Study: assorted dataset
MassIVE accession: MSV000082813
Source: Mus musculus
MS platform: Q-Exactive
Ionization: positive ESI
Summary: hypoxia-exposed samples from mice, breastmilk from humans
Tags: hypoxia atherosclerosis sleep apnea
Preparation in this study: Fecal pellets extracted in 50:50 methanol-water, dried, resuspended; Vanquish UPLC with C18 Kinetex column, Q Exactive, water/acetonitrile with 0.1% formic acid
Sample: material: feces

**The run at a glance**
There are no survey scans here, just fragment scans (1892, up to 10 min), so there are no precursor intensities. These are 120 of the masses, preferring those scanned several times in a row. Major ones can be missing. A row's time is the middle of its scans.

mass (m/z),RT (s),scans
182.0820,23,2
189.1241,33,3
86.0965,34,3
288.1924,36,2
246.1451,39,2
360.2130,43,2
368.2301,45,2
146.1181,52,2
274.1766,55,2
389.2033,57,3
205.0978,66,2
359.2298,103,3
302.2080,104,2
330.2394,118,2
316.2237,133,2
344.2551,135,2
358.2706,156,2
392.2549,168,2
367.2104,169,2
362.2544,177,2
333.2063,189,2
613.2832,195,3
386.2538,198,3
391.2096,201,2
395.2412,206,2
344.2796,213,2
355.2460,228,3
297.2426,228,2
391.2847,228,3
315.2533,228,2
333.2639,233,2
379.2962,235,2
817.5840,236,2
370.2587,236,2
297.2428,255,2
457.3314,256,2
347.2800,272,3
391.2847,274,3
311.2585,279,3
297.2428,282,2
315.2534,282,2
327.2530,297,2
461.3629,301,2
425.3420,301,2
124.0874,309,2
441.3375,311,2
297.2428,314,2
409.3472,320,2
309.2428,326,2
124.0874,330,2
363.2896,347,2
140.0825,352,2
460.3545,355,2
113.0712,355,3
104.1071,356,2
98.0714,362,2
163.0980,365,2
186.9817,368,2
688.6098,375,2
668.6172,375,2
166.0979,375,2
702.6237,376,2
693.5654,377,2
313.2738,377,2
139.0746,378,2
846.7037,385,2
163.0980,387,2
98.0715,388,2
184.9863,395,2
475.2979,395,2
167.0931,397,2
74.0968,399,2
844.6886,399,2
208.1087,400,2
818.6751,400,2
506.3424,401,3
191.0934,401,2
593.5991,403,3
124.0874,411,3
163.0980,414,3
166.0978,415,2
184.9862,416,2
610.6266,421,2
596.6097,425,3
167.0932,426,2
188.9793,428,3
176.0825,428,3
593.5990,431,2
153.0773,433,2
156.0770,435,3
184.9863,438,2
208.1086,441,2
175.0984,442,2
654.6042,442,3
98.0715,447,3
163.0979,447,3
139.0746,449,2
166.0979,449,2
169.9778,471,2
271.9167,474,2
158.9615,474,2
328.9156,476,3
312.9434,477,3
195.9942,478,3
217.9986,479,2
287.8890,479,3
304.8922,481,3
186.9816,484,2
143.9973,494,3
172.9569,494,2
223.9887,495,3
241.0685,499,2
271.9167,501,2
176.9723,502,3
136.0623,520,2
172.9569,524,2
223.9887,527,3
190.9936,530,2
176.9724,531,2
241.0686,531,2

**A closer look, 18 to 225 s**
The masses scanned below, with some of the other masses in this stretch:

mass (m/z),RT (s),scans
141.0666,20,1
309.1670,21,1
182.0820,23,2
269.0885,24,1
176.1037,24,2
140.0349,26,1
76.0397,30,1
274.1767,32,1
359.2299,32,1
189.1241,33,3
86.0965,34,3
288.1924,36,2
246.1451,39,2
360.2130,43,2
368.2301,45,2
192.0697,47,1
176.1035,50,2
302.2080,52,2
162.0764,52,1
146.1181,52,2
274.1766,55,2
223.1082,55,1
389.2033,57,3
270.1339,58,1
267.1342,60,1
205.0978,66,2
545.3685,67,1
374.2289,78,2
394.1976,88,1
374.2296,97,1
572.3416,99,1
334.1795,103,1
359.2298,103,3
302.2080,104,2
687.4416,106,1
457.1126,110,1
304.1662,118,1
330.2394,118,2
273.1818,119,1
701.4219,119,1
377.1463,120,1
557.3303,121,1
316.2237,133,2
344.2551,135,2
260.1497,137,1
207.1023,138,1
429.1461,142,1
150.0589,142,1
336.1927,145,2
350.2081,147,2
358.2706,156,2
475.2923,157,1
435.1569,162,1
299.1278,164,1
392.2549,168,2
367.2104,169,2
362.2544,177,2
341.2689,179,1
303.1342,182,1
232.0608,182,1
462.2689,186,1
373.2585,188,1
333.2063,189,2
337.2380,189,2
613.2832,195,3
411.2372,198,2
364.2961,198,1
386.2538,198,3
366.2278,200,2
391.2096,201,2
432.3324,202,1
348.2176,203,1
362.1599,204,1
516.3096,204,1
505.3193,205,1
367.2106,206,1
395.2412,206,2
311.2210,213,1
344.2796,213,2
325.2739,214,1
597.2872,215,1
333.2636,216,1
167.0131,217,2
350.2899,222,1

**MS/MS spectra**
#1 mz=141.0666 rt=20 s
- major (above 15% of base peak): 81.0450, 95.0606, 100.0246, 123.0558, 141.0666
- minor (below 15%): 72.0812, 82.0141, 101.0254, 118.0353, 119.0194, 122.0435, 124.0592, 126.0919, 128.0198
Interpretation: [M+H]+ of C6H8N2O2, probably imidazole propionate, O=C(O)CCc1c[nH]cn1.
Candidates for C6H8N2O2 [M+H]+, with the chance of each:
- imidazole propionate, O=C(O)CCc1c[nH]cn1: 0.75
- 2-(1,2-dihydropyrazin-2-yl)acetic acid, O=C(O)CC1C=NC=CN1: 0.09
- not listed: 0.16
Fragment ions:
- m/z 81.0450 C4H5N2+ (*Cc1c[nH]cn1)
- m/z 95.0606 C5H7N2+ loss of CH2O2
- m/z 123.0558 C6H7N2O+ loss of H2O
- m/z 141.0666 precursor

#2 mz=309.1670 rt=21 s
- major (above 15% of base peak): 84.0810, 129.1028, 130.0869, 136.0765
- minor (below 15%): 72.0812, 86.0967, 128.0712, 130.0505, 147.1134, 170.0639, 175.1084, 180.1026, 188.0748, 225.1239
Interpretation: C12H25N2O7+; most likely C12H24N2O7 as [M+H]+. No structure assigned.
Fragment ions:
- m/z 72.0812 C4H10N+
- m/z 84.0810 C5H10N+
- m/z 86.0967 C5H12N+
- m/z 128.0712 C6H10NO2+ loss of C6H15NO5
- m/z 129.1028 C6H13N2O+ loss of C6H12O6
- m/z 130.0505 C5H8NO3+ loss of C7H17NO4
- m/z 130.0869 C6H12NO2+ loss of C6H13NO5
- m/z 136.0765 C8H10NO+
- m/z 147.1134 C6H15N2O2+ loss of C6H10O5
- m/z 175.1084 C7H15N2O3+ loss of C5H10O4
- m/z 180.1026 C10H14NO2+
- m/z 225.1239 C11H17N2O3+

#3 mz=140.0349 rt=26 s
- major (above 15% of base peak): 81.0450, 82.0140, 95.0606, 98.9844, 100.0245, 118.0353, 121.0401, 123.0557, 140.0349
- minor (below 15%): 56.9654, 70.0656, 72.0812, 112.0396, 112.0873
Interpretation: Ion formula probably C6H6NO3+. The call may need more than this one scan. Some main peaks are unassigned, so the spectrum may be mixed.

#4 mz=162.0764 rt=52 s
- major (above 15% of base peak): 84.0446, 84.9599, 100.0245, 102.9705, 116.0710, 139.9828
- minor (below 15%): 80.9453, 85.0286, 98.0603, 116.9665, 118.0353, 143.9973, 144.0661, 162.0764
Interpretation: Ion formula probably C6H12NO4+. The call may need more than this one scan. Some main peaks are unassigned, so the spectrum may be mixed.

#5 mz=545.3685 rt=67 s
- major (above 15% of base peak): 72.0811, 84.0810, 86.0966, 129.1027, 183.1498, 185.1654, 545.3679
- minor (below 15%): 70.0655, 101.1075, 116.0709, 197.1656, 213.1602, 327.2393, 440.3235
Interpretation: C25H49N6O7+; most likely C25H48N6O7 as [M+H]+. No structure assigned.
Candidates for C25H48N6O7 [M+H]+, with the chance of each:
- CCC(C)C(NC(=O)C(NC(=O)C(NC(=O)C(N)CCCCN)C(C)C)C(C)C)C(=O)NC(CO)C(=O)O (in silico): 0.09
- CC(C)CC(NC(=O)C(NC(=O)C(NC(=O)C(N)CCCCN)C(C)C)C(C)C)C(=O)NC(CO)C(=O)O (in silico): 0.03
- not listed: 0.88
Fragment ions:
- m/z 70.0655 C4H8N+
- m/z 72.0811 C4H10N+
- m/z 84.0810 C5H10N+
- m/z 86.0966 C5H12N+
- m/z 101.1075 C5H13N2+
- m/z 116.0709 C5H10NO2+
- m/z 129.1027 C6H13N2O+
- m/z 183.1498 C10H19N2O+
- m/z 185.1654 C10H21N2O+
- m/z 197.1656 C11H21N2O+
- m/z 213.1602 C11H21N2O2+
- m/z 327.2393 C16H31N4O3+
- m/z 440.3235 C22H42N5O4+ loss of C3H7NO3
- m/z 545.3679 precursor

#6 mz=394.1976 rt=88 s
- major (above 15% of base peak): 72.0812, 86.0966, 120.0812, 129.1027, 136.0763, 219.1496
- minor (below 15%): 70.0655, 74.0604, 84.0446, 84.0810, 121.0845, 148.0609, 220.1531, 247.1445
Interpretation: [M+H]+ of C19H27N3O6; a weak lead is Val-Phe-Glu, CC(C)C(N)C(=O)NC(Cc1ccccc1)C(=O)NC(CCC(=O)O)C(=O)O or something close to it.
Fragment ions:
- m/z 70.0655 C4H8N+
- m/z 72.0812 C4H10N+
- m/z 74.0604 C3H8NO+
- m/z 84.0446 C4H6NO+
- m/z 84.0810 C5H10N+
- m/z 86.0966 C5H12N+
- m/z 120.0812 C8H10N+
- m/z 129.1027 C6H13N2O+
- m/z 136.0763 C8H10NO+
- m/z 148.0609 C5H10NO4+
- m/z 219.1496 C13H19N2O+ loss of C6H9NO5
- m/z 247.1445 C14H19N2O2+ loss of C5H9NO4

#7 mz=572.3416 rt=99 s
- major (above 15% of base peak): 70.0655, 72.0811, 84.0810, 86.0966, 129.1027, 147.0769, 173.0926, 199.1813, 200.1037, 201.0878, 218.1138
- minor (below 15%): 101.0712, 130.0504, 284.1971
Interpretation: Ion formula probably C25H46N7O8+.
Fragment ions:
- m/z 70.0655 C4H8N+
- m/z 72.0811 C4H10N+
- m/z 84.0810 C5H10N+
- m/z 86.0966 C5H12N+
- m/z 101.0712 C4H9N2O+
- m/z 129.1027 C6H13N2O+
- m/z 130.0504 C5H8NO3+
- m/z 147.0769 C5H11N2O3+
- m/z 173.0926 C7H13N2O3+
- m/z 199.1813 C11H23N2O+
- m/z 200.1037 C8H14N3O3+
- m/z 201.0878 C8H13N2O4+
- m/z 218.1138 C8H16N3O4+
- m/z 284.1971 C14H26N3O3+

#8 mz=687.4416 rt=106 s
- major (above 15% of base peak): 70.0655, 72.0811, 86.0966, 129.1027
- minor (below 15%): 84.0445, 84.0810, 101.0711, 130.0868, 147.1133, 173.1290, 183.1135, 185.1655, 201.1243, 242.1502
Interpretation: C31H59N8O9+; most likely C31H58N8O9 as [M+H]+. No structure assigned.
Candidates for C31H58N8O9 [M+H]+, with the chance of each:
- CCC(C)C(N)C(=O)NC(CCC(N)=O)C(=O)NC(C(=O)NC(C(=O)NC(C(=O)NC(CCCCN)C(=O)O)C(C)C)C(C)O)C(C)C (in silico): 0.10
- not listed: 0.90
Fragment ions:
- m/z 70.0655 C4H8N+
- m/z 72.0811 C4H10N+
- m/z 84.0445 C4H6NO+
- m/z 84.0810 C5H10N+
- m/z 86.0966 C5H12N+
- m/z 101.0711 C4H9N2O+
- m/z 129.1027 C6H13N2O+
- m/z 130.0868 C6H12NO2+
- m/z 147.1133 C6H15N2O2+
- m/z 173.1290 C8H17N2O2+
- m/z 183.1135 C9H15N2O2+
- m/z 185.1655 C10H21N2O+
- m/z 201.1243 C9H17N2O3+
- m/z 242.1502 C11H20N3O3+

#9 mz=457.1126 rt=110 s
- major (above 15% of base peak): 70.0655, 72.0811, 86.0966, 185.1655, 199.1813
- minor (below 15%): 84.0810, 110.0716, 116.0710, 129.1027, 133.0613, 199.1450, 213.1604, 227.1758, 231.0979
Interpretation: Tentatively flavin mononucleotide, Cc1cc2nc3c(O)nc(=O)nc-3n(CC(O)C(O)C(O)COP(=O)(O)O)c2cc1C (C17H21N4O9P, [M+H]+).
Candidates for C17H21N4O9P [M+H]+, with the chance of each:
- flavin mononucleotide, Cc1cc2nc3c(O)nc(=O)nc-3n(CC(O)C(O)C(O)COP(=O)(O)O)c2cc1C: 0.54
- Cc1cc2nc3c(=O)[nH]c(=O)nc-3n(CC(O)C(OP(=O)(O)O)C(O)CO)c2cc1C: 0.11
- Cc1cc2nc3c(=O)[nH]c(=O)nc-3n(CC(O)C(O)C(CO)OP(=O)(O)O)c2cc1C: 0.07
- Cc1ccc2c(nc3c(=O)[nH]c(=O)nc-3n2CC(O)C(O)C(O)COP(=O)(O)O)c1C: 0.06
- Cc1cc2nc3c(=O)n(P(=O)(O)O)c(=O)nc-3n(CC(O)C(O)C(O)CO)c2cc1C: 0.05
- not listed: 0.17
Fragment ions:
- m/z 70.0655 C4H8N+
- m/z 72.0811 C4H10N+
- m/z 84.0810 C5H10N+
- m/z 86.0966 C5H12N+
- m/z 110.0716 C5H8N3+
- m/z 116.0710 C5H10NO2+
- m/z 129.1027 C6H13N2O+
- m/z 133.0613 C4H9N2O3+
- m/z 231.0979 C9H15N2O5+

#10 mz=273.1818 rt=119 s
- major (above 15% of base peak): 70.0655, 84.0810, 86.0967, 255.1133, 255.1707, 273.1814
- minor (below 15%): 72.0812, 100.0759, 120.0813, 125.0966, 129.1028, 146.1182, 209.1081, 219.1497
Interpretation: Ion formula probably C13H25N2O4+.
Fragment ions:
- m/z 70.0655 C4H8N+
- m/z 72.0812 C4H10N+
- m/z 84.0810 C5H10N+ loss of C8H15NO4
- m/z 86.0967 C5H12N+ loss of C8H13NO4
- m/z 100.0759 C5H10NO+ loss of C8H15NO3
- m/z 120.0813 C8H10N+
- m/z 125.0966 C8H13O+ loss of C5H12N2O3
- m/z 129.1028 C6H13N2O+ loss of C7H12O3
- m/z 146.1182 C7H16NO2+ loss of C6H9NO2
- m/z 219.1497 C13H19N2O+ loss of 3 H2O
- m/z 255.1707 C13H23N2O3+ loss of H2O
- m/z 273.1814 precursor

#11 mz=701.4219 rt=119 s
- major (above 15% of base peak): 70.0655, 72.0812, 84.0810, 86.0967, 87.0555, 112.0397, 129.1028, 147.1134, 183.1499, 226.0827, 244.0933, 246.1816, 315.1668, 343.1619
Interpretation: Fragments with one fitting formula: 147.1134 C6H15N2O2+, 129.1028 C6H13N2O+, 112.0397 C5H6NO2+, 87.0555 C3H7N2O+, 86.0967 C5H12N+, 84.0810 C5H10N+, 72.0812 C4H10N+, 70.0655 C4H8N+. Possible markers: 84.0810 (lysine or pipecolate immonium), 70.0655 (proline immonium). No formula scored well. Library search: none.

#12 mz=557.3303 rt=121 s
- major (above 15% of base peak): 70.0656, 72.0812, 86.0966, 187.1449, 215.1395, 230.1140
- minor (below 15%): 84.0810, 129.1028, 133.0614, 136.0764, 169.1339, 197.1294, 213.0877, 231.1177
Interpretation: C25H45N6O8+; most likely C25H44N6O8 as [M+H]+. No structure assigned.
Fragment ions:
- m/z 70.0656 C4H8N+
- m/z 72.0812 C4H10N+
- m/z 84.0810 C5H10N+
- m/z 86.0966 C5H12N+
- m/z 129.1028 C6H13N2O+
- m/z 133.0614 C4H9N2O3+
- m/z 136.0764 C8H10NO+
- m/z 169.1339 C9H17N2O+
- m/z 187.1449 C9H19N2O2+
- m/z 197.1294 C10H17N2O2+
- m/z 213.0877 C9H13N2O4+
- m/z 215.1395 C10H19N2O3+
- m/z 230.1140 C9H16N3O4+

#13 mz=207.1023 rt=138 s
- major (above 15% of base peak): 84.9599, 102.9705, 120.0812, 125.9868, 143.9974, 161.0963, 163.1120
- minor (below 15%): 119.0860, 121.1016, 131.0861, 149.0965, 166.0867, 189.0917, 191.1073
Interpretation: Probably not a sample metabolite as such: calcium adduct ion, CaC6H19N2O3+.

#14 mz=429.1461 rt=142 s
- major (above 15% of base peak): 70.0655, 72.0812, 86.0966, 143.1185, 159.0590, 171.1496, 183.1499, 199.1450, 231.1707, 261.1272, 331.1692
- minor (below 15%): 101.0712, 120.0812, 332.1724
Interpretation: Ion formula probably C15H30N2O8PS+.
Candidates for C15H29N2O8PS [M+H]+, with the chance of each:
- butanoyl-4'-phosphopantetheine, CCCC(=O)SCCNC(=O)CCNC(=O)C(O)C(C)(C)COP(=O)(O)O: 0.23
- not listed: 0.77
Fragment ions:
- m/z 70.0655 C4H8N+
- m/z 72.0812 C4H10N+
- m/z 86.0966 C5H12N+
- m/z 101.0712 C4H9N2O+
- m/z 120.0812 C8H10N+
- m/z 143.1185 C7H15N2O+
- m/z 159.0590 C6H11N2OS+
- m/z 171.1496 C9H19N2O+
- m/z 183.1499 C10H19N2O+
- m/z 199.1450 C10H19N2O2+
- m/z 231.1707 C11H23N2O3+ loss of C4H7O5PS
- m/z 261.1272 C11H21N2O3S+ loss of C4H9O5P
- m/z 331.1692 C15H27N2O4S+ loss of H3PO4

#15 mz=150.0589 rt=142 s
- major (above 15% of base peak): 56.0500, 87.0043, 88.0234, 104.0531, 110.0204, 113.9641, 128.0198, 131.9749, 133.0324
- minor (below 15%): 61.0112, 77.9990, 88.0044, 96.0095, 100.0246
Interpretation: The ion is C5H12NO2S+. Some main peaks are unassigned, so the spectrum may be mixed.

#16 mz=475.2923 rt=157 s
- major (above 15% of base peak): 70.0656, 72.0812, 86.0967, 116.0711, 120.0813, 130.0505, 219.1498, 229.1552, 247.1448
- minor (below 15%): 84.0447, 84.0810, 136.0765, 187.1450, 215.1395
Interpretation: Ion formula probably C25H39N4O5+. The call may need more than this one scan.
Fragment ions:
- m/z 70.0656 C4H8N+
- m/z 72.0812 C4H10N+
- m/z 84.0447 C4H6NO+
- m/z 84.0810 C5H10N+
- m/z 86.0967 C5H12N+
- m/z 116.0711 C5H10NO2+
- m/z 120.0813 C8H10N+
- m/z 130.0505 C5H8NO3+
- m/z 136.0765 C8H10NO+
- m/z 187.1450 C9H19N2O2+
- m/z 215.1395 C10H19N2O3+
- m/z 219.1498 C13H19N2O+
- m/z 229.1552 C11H21N2O3+
- m/z 247.1448 C14H19N2O2+

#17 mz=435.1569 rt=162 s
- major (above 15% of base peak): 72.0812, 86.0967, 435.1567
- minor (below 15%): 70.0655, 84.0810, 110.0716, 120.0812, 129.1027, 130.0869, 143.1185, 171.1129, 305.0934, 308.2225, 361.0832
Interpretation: C19H28N2NaO6S+; most likely C19H28N2O6S as [M+Na]+. No structure assigned. Another ion of the same compound would help confirm this.
Fragment ions:
- m/z 70.0655 C4H8N+
- m/z 72.0812 C4H10N+
- m/z 84.0810 C5H10N+
- m/z 86.0967 C5H12N+
- m/z 120.0812 C8H10N+
- m/z 129.1027 C6H13N2O+
- m/z 130.0869 C6H12NO2+
- m/z 143.1185 C7H15N2O+
- m/z 171.1129 C8H15N2O2+
- m/z 305.0934 C13H18N2NaO3S+ loss of C6H10O3
- m/z 361.0832 C15H18N2NaO5S+ loss of C4H10O
- m/z 435.1567 precursor

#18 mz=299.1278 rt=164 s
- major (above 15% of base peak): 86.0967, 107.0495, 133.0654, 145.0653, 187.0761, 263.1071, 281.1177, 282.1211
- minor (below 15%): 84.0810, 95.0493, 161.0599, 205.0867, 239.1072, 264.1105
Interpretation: Neutral losses: H2O to 281.1177, 2 H2O to 263.1071, C2H4O2 to 239.1072. Fragments with one fitting formula: 107.0495 C7H7O+, 95.0493 C6H7O+, 86.0967 C5H12N+, 84.0810 C5H10N+. Possible markers: 86.0967 (leucine or isoleucine immonium). No formula scored well. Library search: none.

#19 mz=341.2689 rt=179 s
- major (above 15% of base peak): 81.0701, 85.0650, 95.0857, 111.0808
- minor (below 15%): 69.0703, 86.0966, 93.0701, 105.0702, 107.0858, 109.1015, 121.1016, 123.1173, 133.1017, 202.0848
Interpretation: Fragments with one fitting formula: 133.1017 C10H13+, 123.1173 C9H15+, 121.1016 C9H13+, 111.0808 C7H11O+, 109.1015 C8H13+, 107.0858 C8H11+, 105.0702 C8H9+, 95.0857 C7H11+, 93.0701 C7H9+, 86.0966 C5H12N+, 85.0650 C5H9O+, 81.0701 C6H9+, 69.0703 C5H9+. No formula scored well. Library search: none.

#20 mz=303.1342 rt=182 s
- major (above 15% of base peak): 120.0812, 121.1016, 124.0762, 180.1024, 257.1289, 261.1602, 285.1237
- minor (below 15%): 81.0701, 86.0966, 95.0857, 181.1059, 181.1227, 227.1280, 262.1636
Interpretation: The ion is C16H19N2O4+. This scan alone may not settle the call.
Fragment ions:
- m/z 81.0701 C6H9+
- m/z 86.0966 C5H12N+
- m/z 95.0857 C7H11+
- m/z 120.0812 C8H10N+ loss of C8H9NO4
- m/z 121.1016 C9H13+ loss of C7H6N2O4
- m/z 124.0762 C7H10NO+ loss of C9H9NO3
- m/z 180.1024 C10H14NO2+ loss of C6H5NO2
- m/z 257.1289 C15H17N2O2+ loss of CH2O2
- m/z 285.1237 C16H17N2O3+ loss of H2O

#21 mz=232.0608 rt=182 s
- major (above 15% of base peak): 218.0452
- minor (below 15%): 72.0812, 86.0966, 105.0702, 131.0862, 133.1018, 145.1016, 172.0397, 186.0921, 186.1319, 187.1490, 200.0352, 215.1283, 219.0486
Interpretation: Ion formula probably C12H10NO4+.
Fragment ions:
- m/z 172.0397 C10H6NO2+ loss of C2H4O2
- m/z 200.0352 C11H6NO3+ loss of CH4O
- m/z 218.0452 C11H8NO4+ loss of CH2

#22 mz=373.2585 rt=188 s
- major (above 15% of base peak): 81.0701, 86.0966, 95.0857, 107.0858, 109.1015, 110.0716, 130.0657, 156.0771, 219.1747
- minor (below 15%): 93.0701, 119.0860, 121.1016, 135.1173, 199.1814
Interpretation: Fragments with one fitting formula: 156.0771 C6H10N3O2+, 135.1173 C10H15+, 130.0657 C9H8N+, 121.1016 C9H13+, 119.0860 C9H11+, 110.0716 C5H8N3+, 109.1015 C8H13+, 107.0858 C8H11+, 95.0857 C7H11+, 93.0701 C7H9+, 86.0966 C5H12N+, 81.0701 C6H9+. Possible markers: 130.0657 (indole methylene), 110.0716 (histidine immonium), 86.0966 (leucine or isoleucine immonium). No formula scored well. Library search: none.

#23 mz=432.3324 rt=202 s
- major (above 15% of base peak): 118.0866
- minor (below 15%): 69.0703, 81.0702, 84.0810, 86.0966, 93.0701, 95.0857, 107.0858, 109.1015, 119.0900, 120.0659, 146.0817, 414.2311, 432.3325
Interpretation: Formula candidates: C23H46NO6+ 0.70. If C23H46NO6+: assigned product ions: 109.1015 C8H13+, 107.0858 C8H11+, 81.0702 C6H9+. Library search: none.

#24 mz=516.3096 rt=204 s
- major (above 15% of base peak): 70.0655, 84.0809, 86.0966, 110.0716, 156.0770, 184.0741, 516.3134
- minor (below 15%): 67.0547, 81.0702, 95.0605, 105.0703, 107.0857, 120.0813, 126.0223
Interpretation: Fragments with one fitting formula: 156.0770 C6H10N3O2+, 120.0813 C8H10N+, 110.0716 C5H8N3+, 107.0857 C8H11+, 105.0703 C8H9+, 95.0605 C5H7N2+, 86.0966 C5H12N+, 84.0809 C5H10N+, 81.0702 C6H9+, 70.0655 C4H8N+, 67.0547 C5H7+. Possible markers: 110.0716 (histidine immonium), 84.0809 (lysine or pipecolate immonium), 70.0655 (proline immonium). Formula candidates: C28H42N3O6+ 0.17. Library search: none.

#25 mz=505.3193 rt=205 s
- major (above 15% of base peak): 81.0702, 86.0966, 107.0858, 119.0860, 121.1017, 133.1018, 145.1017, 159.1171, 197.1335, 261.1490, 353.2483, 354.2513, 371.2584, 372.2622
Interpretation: Fragments with one fitting formula: 159.1171 C12H15+, 145.1017 C11H13+, 133.1018 C10H13+, 121.1017 C9H13+, 119.0860 C9H11+, 107.0858 C8H11+, 86.0966 C5H12N+, 81.0702 C6H9+. Possible markers: 86.0966 (leucine or isoleucine immonium). No formula scored well. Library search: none.

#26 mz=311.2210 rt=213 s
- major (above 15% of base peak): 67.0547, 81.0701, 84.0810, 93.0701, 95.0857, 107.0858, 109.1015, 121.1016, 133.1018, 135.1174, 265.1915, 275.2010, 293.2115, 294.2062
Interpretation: Neutral losses: H2O to 293.2115, 2 H2O to 275.2010. Fragments with one fitting formula: 135.1174 C10H15+, 133.1018 C10H13+, 121.1016 C9H13+, 109.1015 C8H13+, 107.0858 C8H11+, 95.0857 C7H11+, 93.0701 C7H9+, 84.0810 C5H10N+, 81.0701 C6H9+, 67.0547 C5H7+. Possible markers: 84.0810 (lysine or pipecolate immonium). No formula scored well. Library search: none.

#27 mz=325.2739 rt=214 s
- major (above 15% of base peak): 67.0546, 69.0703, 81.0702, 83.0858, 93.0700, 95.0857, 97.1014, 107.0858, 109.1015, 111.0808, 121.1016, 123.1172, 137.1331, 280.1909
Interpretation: Fragments with one fitting formula: 137.1331 C10H17+, 123.1172 C9H15+, 121.1016 C9H13+, 111.0808 C7H11O+, 109.1015 C8H13+, 107.0858 C8H11+, 97.1014 C7H13+, 95.0857 C7H11+, 93.0700 C7H9+, 83.0858 C6H11+, 81.0702 C6H9+, 69.0703 C5H9+, 67.0546 C5H7+. No formula scored well. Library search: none.

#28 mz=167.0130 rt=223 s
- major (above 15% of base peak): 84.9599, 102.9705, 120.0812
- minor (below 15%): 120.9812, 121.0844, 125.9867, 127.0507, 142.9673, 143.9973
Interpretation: Probably not a sample metabolite as such: calcium adduct ion, CaC5H7N2O2+.

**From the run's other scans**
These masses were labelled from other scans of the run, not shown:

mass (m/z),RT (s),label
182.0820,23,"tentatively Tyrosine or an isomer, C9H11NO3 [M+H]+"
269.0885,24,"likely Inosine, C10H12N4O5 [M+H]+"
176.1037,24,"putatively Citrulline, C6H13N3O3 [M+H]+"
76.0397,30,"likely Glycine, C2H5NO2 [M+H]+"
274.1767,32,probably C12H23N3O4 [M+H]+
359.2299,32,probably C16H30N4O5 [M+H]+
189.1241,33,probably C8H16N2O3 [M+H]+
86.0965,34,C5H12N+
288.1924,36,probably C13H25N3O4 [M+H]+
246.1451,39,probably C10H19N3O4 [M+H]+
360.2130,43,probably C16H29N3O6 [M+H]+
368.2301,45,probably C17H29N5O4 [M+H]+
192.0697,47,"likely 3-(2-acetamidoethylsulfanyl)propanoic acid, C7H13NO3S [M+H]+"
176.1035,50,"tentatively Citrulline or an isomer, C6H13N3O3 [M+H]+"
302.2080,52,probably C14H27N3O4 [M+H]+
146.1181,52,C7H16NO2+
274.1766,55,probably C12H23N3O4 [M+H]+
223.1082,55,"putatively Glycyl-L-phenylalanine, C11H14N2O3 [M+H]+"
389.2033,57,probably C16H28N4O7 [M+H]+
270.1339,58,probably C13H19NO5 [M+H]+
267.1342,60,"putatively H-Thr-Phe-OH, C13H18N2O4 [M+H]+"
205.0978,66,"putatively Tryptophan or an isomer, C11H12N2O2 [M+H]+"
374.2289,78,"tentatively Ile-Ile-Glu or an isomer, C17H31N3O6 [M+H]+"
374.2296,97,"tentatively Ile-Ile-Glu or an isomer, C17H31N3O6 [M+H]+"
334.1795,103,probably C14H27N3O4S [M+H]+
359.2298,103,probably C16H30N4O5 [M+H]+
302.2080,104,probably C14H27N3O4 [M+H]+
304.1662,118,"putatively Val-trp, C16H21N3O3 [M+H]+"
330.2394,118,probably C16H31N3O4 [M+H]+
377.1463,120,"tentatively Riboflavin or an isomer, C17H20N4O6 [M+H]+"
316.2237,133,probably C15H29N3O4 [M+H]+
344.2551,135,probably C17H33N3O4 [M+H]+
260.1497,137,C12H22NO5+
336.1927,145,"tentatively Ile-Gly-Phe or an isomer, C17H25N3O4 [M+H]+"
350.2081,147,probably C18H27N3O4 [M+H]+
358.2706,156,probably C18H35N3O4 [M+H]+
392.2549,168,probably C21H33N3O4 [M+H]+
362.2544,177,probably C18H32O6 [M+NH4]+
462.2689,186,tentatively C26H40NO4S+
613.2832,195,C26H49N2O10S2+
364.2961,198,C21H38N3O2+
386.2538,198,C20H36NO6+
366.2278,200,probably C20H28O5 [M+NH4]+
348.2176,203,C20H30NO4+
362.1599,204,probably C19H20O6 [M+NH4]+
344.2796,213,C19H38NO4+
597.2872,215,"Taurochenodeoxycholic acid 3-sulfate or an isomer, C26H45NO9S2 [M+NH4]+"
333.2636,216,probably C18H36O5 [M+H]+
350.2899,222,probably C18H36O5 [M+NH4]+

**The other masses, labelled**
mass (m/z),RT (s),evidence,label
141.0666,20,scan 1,"likely imidazole propionate, C6H8N2O2 [M+H]+"
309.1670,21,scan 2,probably C12H24N2O7 [M+H]+
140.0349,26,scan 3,tentatively C6H6NO3+ (the spectrum may be mixed)
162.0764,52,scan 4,tentatively C6H12NO4+ (the spectrum may be mixed)
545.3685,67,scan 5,probably C25H48N6O7 [M+H]+
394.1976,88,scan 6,"tentatively Val-Phe-Glu or an isomer, C19H27N3O6 [M+H]+"
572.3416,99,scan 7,tentatively C25H46N7O8+
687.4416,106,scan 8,probably C31H58N8O9 [M+H]+
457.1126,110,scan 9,"tentatively flavin mononucleotide, C17H21N4O9P [M+H]+"
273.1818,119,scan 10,tentatively C13H25N2O4+
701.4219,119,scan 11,unknown
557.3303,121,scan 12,probably C25H44N6O8 [M+H]+
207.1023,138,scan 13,probably a calcium adduct ion
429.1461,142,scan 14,tentatively C15H30N2O8PS+
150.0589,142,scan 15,probably C5H12NO2S+ (the spectrum may be mixed)
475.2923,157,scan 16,tentatively C25H39N4O5+
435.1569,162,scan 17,probably C19H28N2O6S [M+Na]+
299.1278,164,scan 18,unknown
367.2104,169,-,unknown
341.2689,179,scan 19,unknown
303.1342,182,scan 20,probably C16H19N2O4+
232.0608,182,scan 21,tentatively C12H10NO4+
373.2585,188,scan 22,unknown
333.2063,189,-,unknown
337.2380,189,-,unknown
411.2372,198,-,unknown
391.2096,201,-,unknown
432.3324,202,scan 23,unknown
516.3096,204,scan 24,unknown
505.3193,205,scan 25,unknown
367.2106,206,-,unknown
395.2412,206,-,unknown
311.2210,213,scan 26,unknown
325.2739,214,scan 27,unknown
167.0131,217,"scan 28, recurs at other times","probably a calcium adduct ion (perhaps background, or a peak's tail)"